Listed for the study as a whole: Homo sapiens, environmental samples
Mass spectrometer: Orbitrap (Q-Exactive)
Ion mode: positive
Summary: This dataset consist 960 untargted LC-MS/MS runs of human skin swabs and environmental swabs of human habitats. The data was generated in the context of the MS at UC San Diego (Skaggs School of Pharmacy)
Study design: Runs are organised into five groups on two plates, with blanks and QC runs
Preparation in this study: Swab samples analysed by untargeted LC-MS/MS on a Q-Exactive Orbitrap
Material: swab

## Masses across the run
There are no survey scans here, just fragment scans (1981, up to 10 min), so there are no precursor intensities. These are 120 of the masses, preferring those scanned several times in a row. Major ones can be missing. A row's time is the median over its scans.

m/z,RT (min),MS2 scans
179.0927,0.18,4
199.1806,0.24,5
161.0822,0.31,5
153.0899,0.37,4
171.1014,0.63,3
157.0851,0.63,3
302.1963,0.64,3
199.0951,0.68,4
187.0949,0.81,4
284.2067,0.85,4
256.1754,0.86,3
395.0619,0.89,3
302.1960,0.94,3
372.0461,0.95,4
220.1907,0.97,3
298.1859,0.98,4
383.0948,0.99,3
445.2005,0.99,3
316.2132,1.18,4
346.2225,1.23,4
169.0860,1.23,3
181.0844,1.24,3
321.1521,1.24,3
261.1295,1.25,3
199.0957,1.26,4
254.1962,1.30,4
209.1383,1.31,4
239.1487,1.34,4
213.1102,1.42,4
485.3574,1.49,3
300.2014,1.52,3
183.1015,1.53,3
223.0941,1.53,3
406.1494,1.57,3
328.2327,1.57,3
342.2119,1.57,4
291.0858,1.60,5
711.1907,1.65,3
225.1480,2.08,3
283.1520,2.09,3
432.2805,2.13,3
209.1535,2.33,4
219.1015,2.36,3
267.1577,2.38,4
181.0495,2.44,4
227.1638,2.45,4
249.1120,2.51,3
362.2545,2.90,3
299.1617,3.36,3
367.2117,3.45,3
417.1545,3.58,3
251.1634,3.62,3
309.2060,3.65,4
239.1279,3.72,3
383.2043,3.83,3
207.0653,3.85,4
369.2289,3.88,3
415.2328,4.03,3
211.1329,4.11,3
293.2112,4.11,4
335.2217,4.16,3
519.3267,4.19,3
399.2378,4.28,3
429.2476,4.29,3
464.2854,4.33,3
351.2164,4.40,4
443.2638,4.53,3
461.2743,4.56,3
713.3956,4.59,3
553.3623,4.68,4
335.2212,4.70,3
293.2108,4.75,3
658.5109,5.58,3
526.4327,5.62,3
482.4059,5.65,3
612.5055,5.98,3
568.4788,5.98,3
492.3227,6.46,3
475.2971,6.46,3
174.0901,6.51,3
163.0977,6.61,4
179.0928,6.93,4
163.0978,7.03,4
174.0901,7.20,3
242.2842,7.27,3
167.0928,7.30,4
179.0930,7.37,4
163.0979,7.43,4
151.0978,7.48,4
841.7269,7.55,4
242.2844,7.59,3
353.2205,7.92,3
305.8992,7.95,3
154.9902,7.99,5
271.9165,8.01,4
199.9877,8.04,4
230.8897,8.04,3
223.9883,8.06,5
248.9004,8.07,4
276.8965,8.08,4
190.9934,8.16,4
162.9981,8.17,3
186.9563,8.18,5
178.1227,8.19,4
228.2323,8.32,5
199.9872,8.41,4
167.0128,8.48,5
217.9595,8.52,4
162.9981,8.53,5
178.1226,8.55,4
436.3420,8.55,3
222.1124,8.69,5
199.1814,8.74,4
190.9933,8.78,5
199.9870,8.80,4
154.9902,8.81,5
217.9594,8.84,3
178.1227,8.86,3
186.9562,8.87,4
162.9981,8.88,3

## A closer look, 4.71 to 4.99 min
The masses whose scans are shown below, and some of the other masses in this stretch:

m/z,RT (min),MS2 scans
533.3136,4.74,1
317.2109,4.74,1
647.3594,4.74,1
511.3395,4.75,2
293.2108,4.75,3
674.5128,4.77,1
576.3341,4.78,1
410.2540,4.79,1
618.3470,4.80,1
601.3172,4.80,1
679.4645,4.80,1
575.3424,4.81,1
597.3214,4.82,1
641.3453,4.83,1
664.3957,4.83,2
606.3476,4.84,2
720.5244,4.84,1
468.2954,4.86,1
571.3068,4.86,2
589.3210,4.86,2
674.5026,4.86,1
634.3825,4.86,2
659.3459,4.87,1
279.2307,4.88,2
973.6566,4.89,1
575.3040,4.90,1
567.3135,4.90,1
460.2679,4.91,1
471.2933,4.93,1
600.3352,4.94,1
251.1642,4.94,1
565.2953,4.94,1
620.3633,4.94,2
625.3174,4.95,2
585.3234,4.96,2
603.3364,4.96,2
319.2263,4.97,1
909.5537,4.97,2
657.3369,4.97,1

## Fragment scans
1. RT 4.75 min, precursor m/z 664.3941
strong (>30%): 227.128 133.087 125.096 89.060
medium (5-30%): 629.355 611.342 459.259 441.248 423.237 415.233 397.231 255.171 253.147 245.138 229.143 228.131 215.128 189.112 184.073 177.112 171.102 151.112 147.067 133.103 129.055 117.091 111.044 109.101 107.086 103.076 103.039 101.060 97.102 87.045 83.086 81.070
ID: Likely formula C32H54O13 ([M+NH4]+, ion C32H58NO13+). A better scan would help confirm this. Confidence 0.78.
Peak assignments: 81.070 C6H9+; 83.086 C6H11+; 87.045 C4H7O2+; 89.060 C4H9O2+; 97.102 C7H13+; 101.060 C5H9O2+; 103.039 C4H7O3+; 103.076 C5H11O2+; 107.086 C8H11+; 109.101 C8H13+; 111.044 C6H7O2+; 117.091 C6H13O2+; 125.096 C8H13O+; 129.055 C6H9O3+; 151.112 C10H15O+; 171.102 C9H15O3+; 189.112 C9H17O4+; 215.128 C11H19O4+; 227.128 C12H19O4+; 229.143 C12H21O4+; 245.138 C12H21O5+; 253.147 C17H19NO+•; 415.233 C21H35O8+; 441.248 C23H37O8+; 459.259 C23H39O9+; 611.342 C32H51O11+ (2 H2O + NH3 lost); 629.355 C32H53O12+ (H2O + NH3 lost)

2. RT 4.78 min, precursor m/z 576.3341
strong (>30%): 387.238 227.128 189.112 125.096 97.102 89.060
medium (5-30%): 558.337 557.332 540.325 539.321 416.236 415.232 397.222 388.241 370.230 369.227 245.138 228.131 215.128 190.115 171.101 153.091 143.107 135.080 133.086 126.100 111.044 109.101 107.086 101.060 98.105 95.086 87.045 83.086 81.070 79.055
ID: Small ions: 111.044 C6H7O2+, 109.101 C8H13+, 107.086 C8H11+, 101.060 C5H9O2+, 97.102 C7H13+, 95.086 C7H11+, 89.060 C4H9O2+, 87.045 C4H7O2+, 83.086 C6H11+, 81.070 C6H9+, 79.055 C6H7+. Often a marker: 89.060 (polyethylene glycol unit); isomers are possible. No confident formula. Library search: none.

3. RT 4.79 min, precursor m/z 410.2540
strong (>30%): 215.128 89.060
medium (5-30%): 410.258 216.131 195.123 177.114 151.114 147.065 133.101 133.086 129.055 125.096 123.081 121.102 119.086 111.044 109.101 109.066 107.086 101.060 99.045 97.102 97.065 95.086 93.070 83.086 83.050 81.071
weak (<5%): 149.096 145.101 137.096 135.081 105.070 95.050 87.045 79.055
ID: Likely formula C22H32O6 ([M+NH4]+, ion C22H36NO6+). Confidence 0.78.
Peak assignments: 81.071 C6H9+; 83.050 C5H7O+; 83.086 C6H11+; 87.045 C4H7O2+; 93.070 C7H9+; 95.086 C7H11+; 97.065 C6H9O+; 97.102 C7H13+; 99.045 C5H7O2+; 101.060 C5H9O2+; 105.070 C8H9+; 107.086 C8H11+; 109.101 C8H13+; 111.044 C6H7O2+; 119.086 C9H11+; 121.102 C9H13+; 123.081 C8H11O+; 125.096 C8H13O+; 129.055 C6H9O3+; 135.081 C9H11O+; 137.096 C9H13O+; 145.101 C11H13+; 147.065 C6H11O4+; 149.096 C10H13O+; 195.123 C8H19O5+; 215.128 C11H19O4+; 410.258 C22H36NO6+ precursor

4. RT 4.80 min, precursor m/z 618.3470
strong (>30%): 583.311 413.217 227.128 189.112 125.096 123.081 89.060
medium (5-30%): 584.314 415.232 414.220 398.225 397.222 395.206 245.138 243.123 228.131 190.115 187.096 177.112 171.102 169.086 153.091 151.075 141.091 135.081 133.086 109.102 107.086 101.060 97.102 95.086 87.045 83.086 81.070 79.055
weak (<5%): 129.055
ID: Best ion formula, uncertain: C30H52NO12+. Another ion of the same compound would help confirm this. Confidence 0.63.
Peak assignments: 79.055 C6H7+; 81.070 C6H9+; 83.086 C6H11+; 87.045 C4H7O2+; 89.060 C4H9O2+; 95.086 C7H11+; 97.102 C7H13+; 101.060 C5H9O2+; 107.086 C8H11+; 109.102 C8H13+; 123.081 C8H11O+; 125.096 C8H13O+; 129.055 C6H9O3+; 135.081 C9H11O+; 141.091 C8H13O2+; 151.075 C9H11O2+; 153.091 C9H13O2+; 169.086 C9H13O3+; 171.102 C9H15O3+; 187.096 C9H15O4+; 189.112 C9H17O4+; 227.128 C12H19O4+; 243.123 C12H19O5+; 245.138 C12H21O5+; 395.206 C21H31O7+; 397.222 C21H33O7+; 413.217 C21H33O8+; 415.232 C21H35O8+; 583.311 C30H47O11+ (H2O + NH3 lost)

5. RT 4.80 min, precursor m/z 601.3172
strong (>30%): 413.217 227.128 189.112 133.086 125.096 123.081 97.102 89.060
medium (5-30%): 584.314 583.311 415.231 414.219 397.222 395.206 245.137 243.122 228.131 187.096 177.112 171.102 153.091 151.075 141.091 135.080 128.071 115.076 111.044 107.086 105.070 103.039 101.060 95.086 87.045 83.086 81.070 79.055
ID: Precursor loses H2O to 583.311. Small ions: 107.086 C8H11+, 105.070 C8H9+, 103.039 C4H7O3+, 101.060 C5H9O2+, 97.102 C7H13+, 95.086 C7H11+, 89.060 C4H9O2+, 87.045 C4H7O2+, 83.086 C6H11+, 81.070 C6H9+, 79.055 C6H7+. Often a marker: 89.060 (polyethylene glycol unit); isomers are possible. No confident formula. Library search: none.

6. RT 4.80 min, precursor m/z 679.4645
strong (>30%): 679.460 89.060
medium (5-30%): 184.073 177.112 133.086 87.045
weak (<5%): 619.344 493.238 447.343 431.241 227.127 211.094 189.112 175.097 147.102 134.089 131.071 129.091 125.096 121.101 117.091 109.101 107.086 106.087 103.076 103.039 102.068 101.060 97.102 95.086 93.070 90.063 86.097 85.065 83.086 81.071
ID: Small ions: 107.086 C8H11+, 103.076 C5H11O2+, 103.039 C4H7O3+, 101.060 C5H9O2+, 97.102 C7H13+, 95.086 C7H11+, 89.060 C4H9O2+, 87.045 C4H7O2+, 86.097 C5H12N+, 83.086 C6H11+, 81.071 C6H9+. Often a marker: 89.060 (polyethylene glycol unit); isomers are possible. No confident formula. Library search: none.

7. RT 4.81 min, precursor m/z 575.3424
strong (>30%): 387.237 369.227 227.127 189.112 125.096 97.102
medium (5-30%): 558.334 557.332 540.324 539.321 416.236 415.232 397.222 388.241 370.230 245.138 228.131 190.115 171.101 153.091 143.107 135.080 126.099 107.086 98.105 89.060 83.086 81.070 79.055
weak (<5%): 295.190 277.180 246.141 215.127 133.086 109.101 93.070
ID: Best ion formula, uncertain: C29H51O11+.
Peak assignments: 79.055 C6H7+; 81.070 C6H9+; 83.086 C6H11+; 89.060 C4H9O2+; 93.070 C7H9+; 97.102 C7H13+; 107.086 C8H11+; 125.096 C8H13O+; 135.080 C9H11O+; 143.107 C8H15O2+; 153.091 C9H13O2+; 171.101 C9H15O3+; 189.112 C9H17O4+; 227.127 C12H19O4+; 245.138 C12H21O5+; 369.227 C20H33O6+; 387.237 C20H35O7+; 397.222 C21H33O7+; 415.232 C21H35O8+; 539.321 C29H47O9+ (2 H2O lost); 557.332 C29H49O10+ (H2O lost)

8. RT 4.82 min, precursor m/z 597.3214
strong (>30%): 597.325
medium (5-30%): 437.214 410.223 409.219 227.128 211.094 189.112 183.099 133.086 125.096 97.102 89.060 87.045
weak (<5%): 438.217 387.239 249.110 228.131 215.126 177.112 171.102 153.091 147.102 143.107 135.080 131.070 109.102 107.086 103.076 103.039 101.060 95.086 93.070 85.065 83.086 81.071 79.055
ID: Best ion formula, uncertain: C29H50NaO11+.
Peak assignments: 79.055 C6H7+; 81.071 C6H9+; 83.086 C6H11+; 85.065 C5H9O+; 87.045 C4H7O2+; 89.060 C4H9O2+; 93.070 C7H9+; 95.086 C7H11+; 97.102 C7H13+; 101.060 C5H9O2+; 103.039 C4H7O3+; 103.076 C5H11O2+; 107.086 C8H11+; 109.102 C8H13+; 125.096 C8H13O+; 131.070 C6H11O3+; 135.080 C9H11O+; 143.107 C8H15O2+; 147.102 C7H15O3+; 153.091 C9H13O2+; 171.102 C9H15O3+; 183.099 C8H16NaO3+; 189.112 C9H17O4+; 211.094 C9H16NaO4+; 215.126 C9H20NaO4+; 227.128 C12H19O4+; 249.110 C12H18NaO4+; 387.239 C20H35O7+; 409.219 C20H34NaO7+; 437.214 C21H34NaO8+; 597.325 C29H50NaO11+ precursor

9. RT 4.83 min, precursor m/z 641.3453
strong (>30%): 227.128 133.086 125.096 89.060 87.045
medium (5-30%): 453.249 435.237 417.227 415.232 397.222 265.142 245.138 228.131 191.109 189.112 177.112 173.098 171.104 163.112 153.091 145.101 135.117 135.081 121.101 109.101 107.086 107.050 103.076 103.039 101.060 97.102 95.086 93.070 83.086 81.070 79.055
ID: Small ions: 145.101 C11H13+, 135.117 C10H15+, 121.101 C9H13+, 109.101 C8H13+, 107.086 C8H11+, 107.050 C7H7O+, 103.076 C5H11O2+, 103.039 C4H7O3+, 101.060 C5H9O2+, 97.102 C7H13+, 95.086 C7H11+, 93.070 C7H9+, 89.060 C4H9O2+, 87.045 C4H7O2+, 83.086 C6H11+, 81.070 C6H9+, 79.055 C6H7+. Often a marker: 89.060 (polyethylene glycol unit); isomers are possible. No confident formula. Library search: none.

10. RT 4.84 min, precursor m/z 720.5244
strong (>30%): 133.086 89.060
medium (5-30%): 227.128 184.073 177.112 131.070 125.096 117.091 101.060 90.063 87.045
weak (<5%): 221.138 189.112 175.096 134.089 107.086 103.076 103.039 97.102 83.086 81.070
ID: Small ions: 101.060 C5H9O2+, 89.060 C4H9O2+, 87.045 C4H7O2+. Often a marker: 89.060 (polyethylene glycol unit); isomers are possible. Ranked ion formulas (unconfirmed): C38H74NO11+, score 0.44. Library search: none.

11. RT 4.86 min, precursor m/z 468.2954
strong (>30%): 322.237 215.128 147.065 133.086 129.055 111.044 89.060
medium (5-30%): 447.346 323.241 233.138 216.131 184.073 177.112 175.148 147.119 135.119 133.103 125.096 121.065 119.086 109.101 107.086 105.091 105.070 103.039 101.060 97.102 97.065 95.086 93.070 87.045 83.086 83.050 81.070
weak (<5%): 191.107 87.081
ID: Best ion formula, uncertain: C25H42NO7+. Confidence 0.81.
Peak assignments: 81.070 C6H9+; 83.050 C5H7O+; 83.086 C6H11+; 87.045 C4H7O2+; 87.081 C5H11O+; 93.070 C7H9+; 95.086 C7H11+; 97.065 C6H9O+; 97.102 C7H13+; 101.060 C5H9O2+; 103.039 C4H7O3+; 105.070 C8H9+; 105.091 C5H13O2+; 107.086 C8H11+; 109.101 C8H13+; 111.044 C6H7O2+; 119.086 C9H11+; 121.065 C8H9O+; 125.096 C8H13O+; 129.055 C6H9O3+; 147.065 C6H11O4+; 175.148 C13H19+; 191.107 C12H15O2+; 215.128 C11H19O4+; 233.138 C11H21O5+; 322.237 C19H32NO3+

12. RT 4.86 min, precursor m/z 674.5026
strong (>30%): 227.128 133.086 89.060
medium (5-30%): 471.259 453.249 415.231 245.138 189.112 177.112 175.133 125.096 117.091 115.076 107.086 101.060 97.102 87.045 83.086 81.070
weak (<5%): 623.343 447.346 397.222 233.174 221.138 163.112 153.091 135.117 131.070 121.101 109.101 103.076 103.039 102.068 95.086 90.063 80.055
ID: [M+NH4]+ of C33H68O12; best candidate, uncertain: PPG (11), CC(O)COC(C)COC(C)COC(C)COC(C)COC(C)COC(C)COC(C)COC(C)COC(C)COC(C)CO. A better scan would help confirm this. Confidence 0.55.
Peak assignments: 81.070 C6H9+; 83.086 C6H11+; 87.045 C4H7O2+; 89.060 C4H9O2+; 95.086 C7H11+; 97.102 C7H13+; 101.060 C5H9O2+; 107.086 C8H11+; 115.076 C6H11O2+; 117.091 C6H13O2+; 121.101 C9H13+; 125.096 C8H13O+; 131.070 C6H11O3+; 135.117 C10H15+; 153.091 C9H13O2+; 163.112 C11H15O+; 175.133 C9H19O3+; 189.112 C9H17O4+; 227.128 C12H19O4+; 245.138 C12H21O5+
Chance of each structure for C33H68O12 [M+NH4]+: 0.55 PPG (11), CC(O)COC(C)COC(C)COC(C)COC(C)COC(C)COC(C)COC(C)COC(C)COC(C)COC(C)CO; 0.45 something else

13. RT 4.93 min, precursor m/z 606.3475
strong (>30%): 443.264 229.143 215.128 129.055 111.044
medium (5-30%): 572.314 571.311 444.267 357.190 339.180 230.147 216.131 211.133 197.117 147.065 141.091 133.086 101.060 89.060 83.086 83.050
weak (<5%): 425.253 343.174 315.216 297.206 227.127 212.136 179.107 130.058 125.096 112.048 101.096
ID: Best ion formula, uncertain: C29H52NO12+.
Peak assignments: 83.050 C5H7O+; 83.086 C6H11+; 89.060 C4H9O2+; 101.060 C5H9O2+; 111.044 C6H7O2+; 129.055 C6H9O3+; 141.091 C8H13O2+; 147.065 C6H11O4+; 179.107 C11H15O2+; 197.117 C11H17O3+; 211.133 C12H19O3+; 215.128 C11H19O4+; 227.127 C12H19O4+; 229.143 C12H21O4+; 297.206 C17H29O4+; 315.216 C17H31O5+; 339.180 C18H27O6+; 357.190 C18H29O7+; 443.264 C23H39O8+; 571.311 C29H47O11+ (H2O + NH3 lost)

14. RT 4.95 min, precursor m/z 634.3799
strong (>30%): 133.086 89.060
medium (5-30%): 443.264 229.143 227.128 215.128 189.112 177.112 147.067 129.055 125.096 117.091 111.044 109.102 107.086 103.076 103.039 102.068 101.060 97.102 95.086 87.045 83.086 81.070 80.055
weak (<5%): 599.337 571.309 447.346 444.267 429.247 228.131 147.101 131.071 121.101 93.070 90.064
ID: Best ion formula, uncertain: C31H56NO12+.
Peak assignments: 81.070 C6H9+; 83.086 C6H11+; 87.045 C4H7O2+; 89.060 C4H9O2+; 93.070 C7H9+; 95.086 C7H11+; 97.102 C7H13+; 101.060 C5H9O2+; 103.039 C4H7O3+; 103.076 C5H11O2+; 107.086 C8H11+; 109.102 C8H13+; 111.044 C6H7O2+; 117.091 C6H13O2+; 121.101 C9H13+; 125.096 C8H13O+; 129.055 C6H9O3+; 131.071 C6H11O3+; 147.101 C7H15O3+; 189.112 C9H17O4+; 215.128 C11H19O4+; 227.128 C12H19O4+; 229.143 C12H21O4+; 443.264 C23H39O8+; 447.346 C28H47O4+

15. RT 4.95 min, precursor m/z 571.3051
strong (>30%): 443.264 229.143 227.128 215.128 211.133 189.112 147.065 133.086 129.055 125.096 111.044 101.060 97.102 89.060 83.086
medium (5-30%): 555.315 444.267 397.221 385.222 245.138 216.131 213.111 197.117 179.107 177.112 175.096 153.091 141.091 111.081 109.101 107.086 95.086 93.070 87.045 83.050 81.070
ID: Small ions: 111.044 C6H7O2+, 109.101 C8H13+, 107.086 C8H11+, 101.060 C5H9O2+, 97.102 C7H13+, 95.086 C7H11+, 93.070 C7H9+, 89.060 C4H9O2+, 87.045 C4H7O2+, 83.086 C6H11+, 83.050 C5H7O+, 81.070 C6H9+. Often a marker: 89.060 (polyethylene glycol unit); isomers are possible. Ranked ion formulas (unconfirmed): C28H47N2O8S+, score 0.12. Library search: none.

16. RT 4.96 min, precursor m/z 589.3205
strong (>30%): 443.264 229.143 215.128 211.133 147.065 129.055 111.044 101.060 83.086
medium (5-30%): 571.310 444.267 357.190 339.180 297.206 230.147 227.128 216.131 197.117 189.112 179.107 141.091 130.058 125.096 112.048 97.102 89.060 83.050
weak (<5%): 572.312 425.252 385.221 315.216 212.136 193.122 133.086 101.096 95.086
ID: Best ion formula, uncertain: C29H49O12+.
Peak assignments: 83.050 C5H7O+; 83.086 C6H11+; 89.060 C4H9O2+; 97.102 C7H13+; 101.060 C5H9O2+; 101.096 C6H13O+; 111.044 C6H7O2+; 125.096 C8H13O+; 129.055 C6H9O3+; 141.091 C8H13O2+; 147.065 C6H11O4+; 179.107 C11H15O2+; 189.112 C9H17O4+; 197.117 C11H17O3+; 211.133 C12H19O3+; 215.128 C11H19O4+; 227.128 C12H19O4+; 229.143 C12H21O4+; 297.206 C17H29O4+; 315.216 C17H31O5+; 339.180 C18H27O6+; 357.190 C18H29O7+; 385.221 C20H33O7+; 443.264 C23H39O8+; 571.310 C29H47O11+ (H2O lost)

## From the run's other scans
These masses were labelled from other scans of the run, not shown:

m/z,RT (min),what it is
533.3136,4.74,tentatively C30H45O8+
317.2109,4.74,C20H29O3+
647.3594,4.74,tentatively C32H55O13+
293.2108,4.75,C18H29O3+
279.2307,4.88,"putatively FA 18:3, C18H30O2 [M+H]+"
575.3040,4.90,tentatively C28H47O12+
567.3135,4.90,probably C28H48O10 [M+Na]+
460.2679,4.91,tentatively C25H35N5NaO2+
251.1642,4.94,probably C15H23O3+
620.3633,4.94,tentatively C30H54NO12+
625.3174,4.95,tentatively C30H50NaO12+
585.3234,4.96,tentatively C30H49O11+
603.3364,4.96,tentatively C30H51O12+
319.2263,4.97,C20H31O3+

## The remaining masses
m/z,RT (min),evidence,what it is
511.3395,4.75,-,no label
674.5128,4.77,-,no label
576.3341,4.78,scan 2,no label
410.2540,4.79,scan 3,probably C22H32O6 [M+NH4]+
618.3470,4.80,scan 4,tentatively C30H52NO12+
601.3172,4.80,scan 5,no label
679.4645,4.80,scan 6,no label
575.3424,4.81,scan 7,tentatively C29H51O11+
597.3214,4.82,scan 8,tentatively C29H50NaO11+
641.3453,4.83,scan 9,no label
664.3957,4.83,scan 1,probably C32H54O13 [M+NH4]+
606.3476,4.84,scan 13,tentatively C29H52NO12+
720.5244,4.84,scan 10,no label
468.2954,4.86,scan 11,tentatively C25H42NO7+
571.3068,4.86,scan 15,no label
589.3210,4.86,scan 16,tentatively C29H49O12+
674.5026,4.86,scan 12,"tentatively PPG (11), C33H68O12 [M+NH4]+, usually a lab contaminant"
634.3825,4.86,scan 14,tentatively C31H56NO12+
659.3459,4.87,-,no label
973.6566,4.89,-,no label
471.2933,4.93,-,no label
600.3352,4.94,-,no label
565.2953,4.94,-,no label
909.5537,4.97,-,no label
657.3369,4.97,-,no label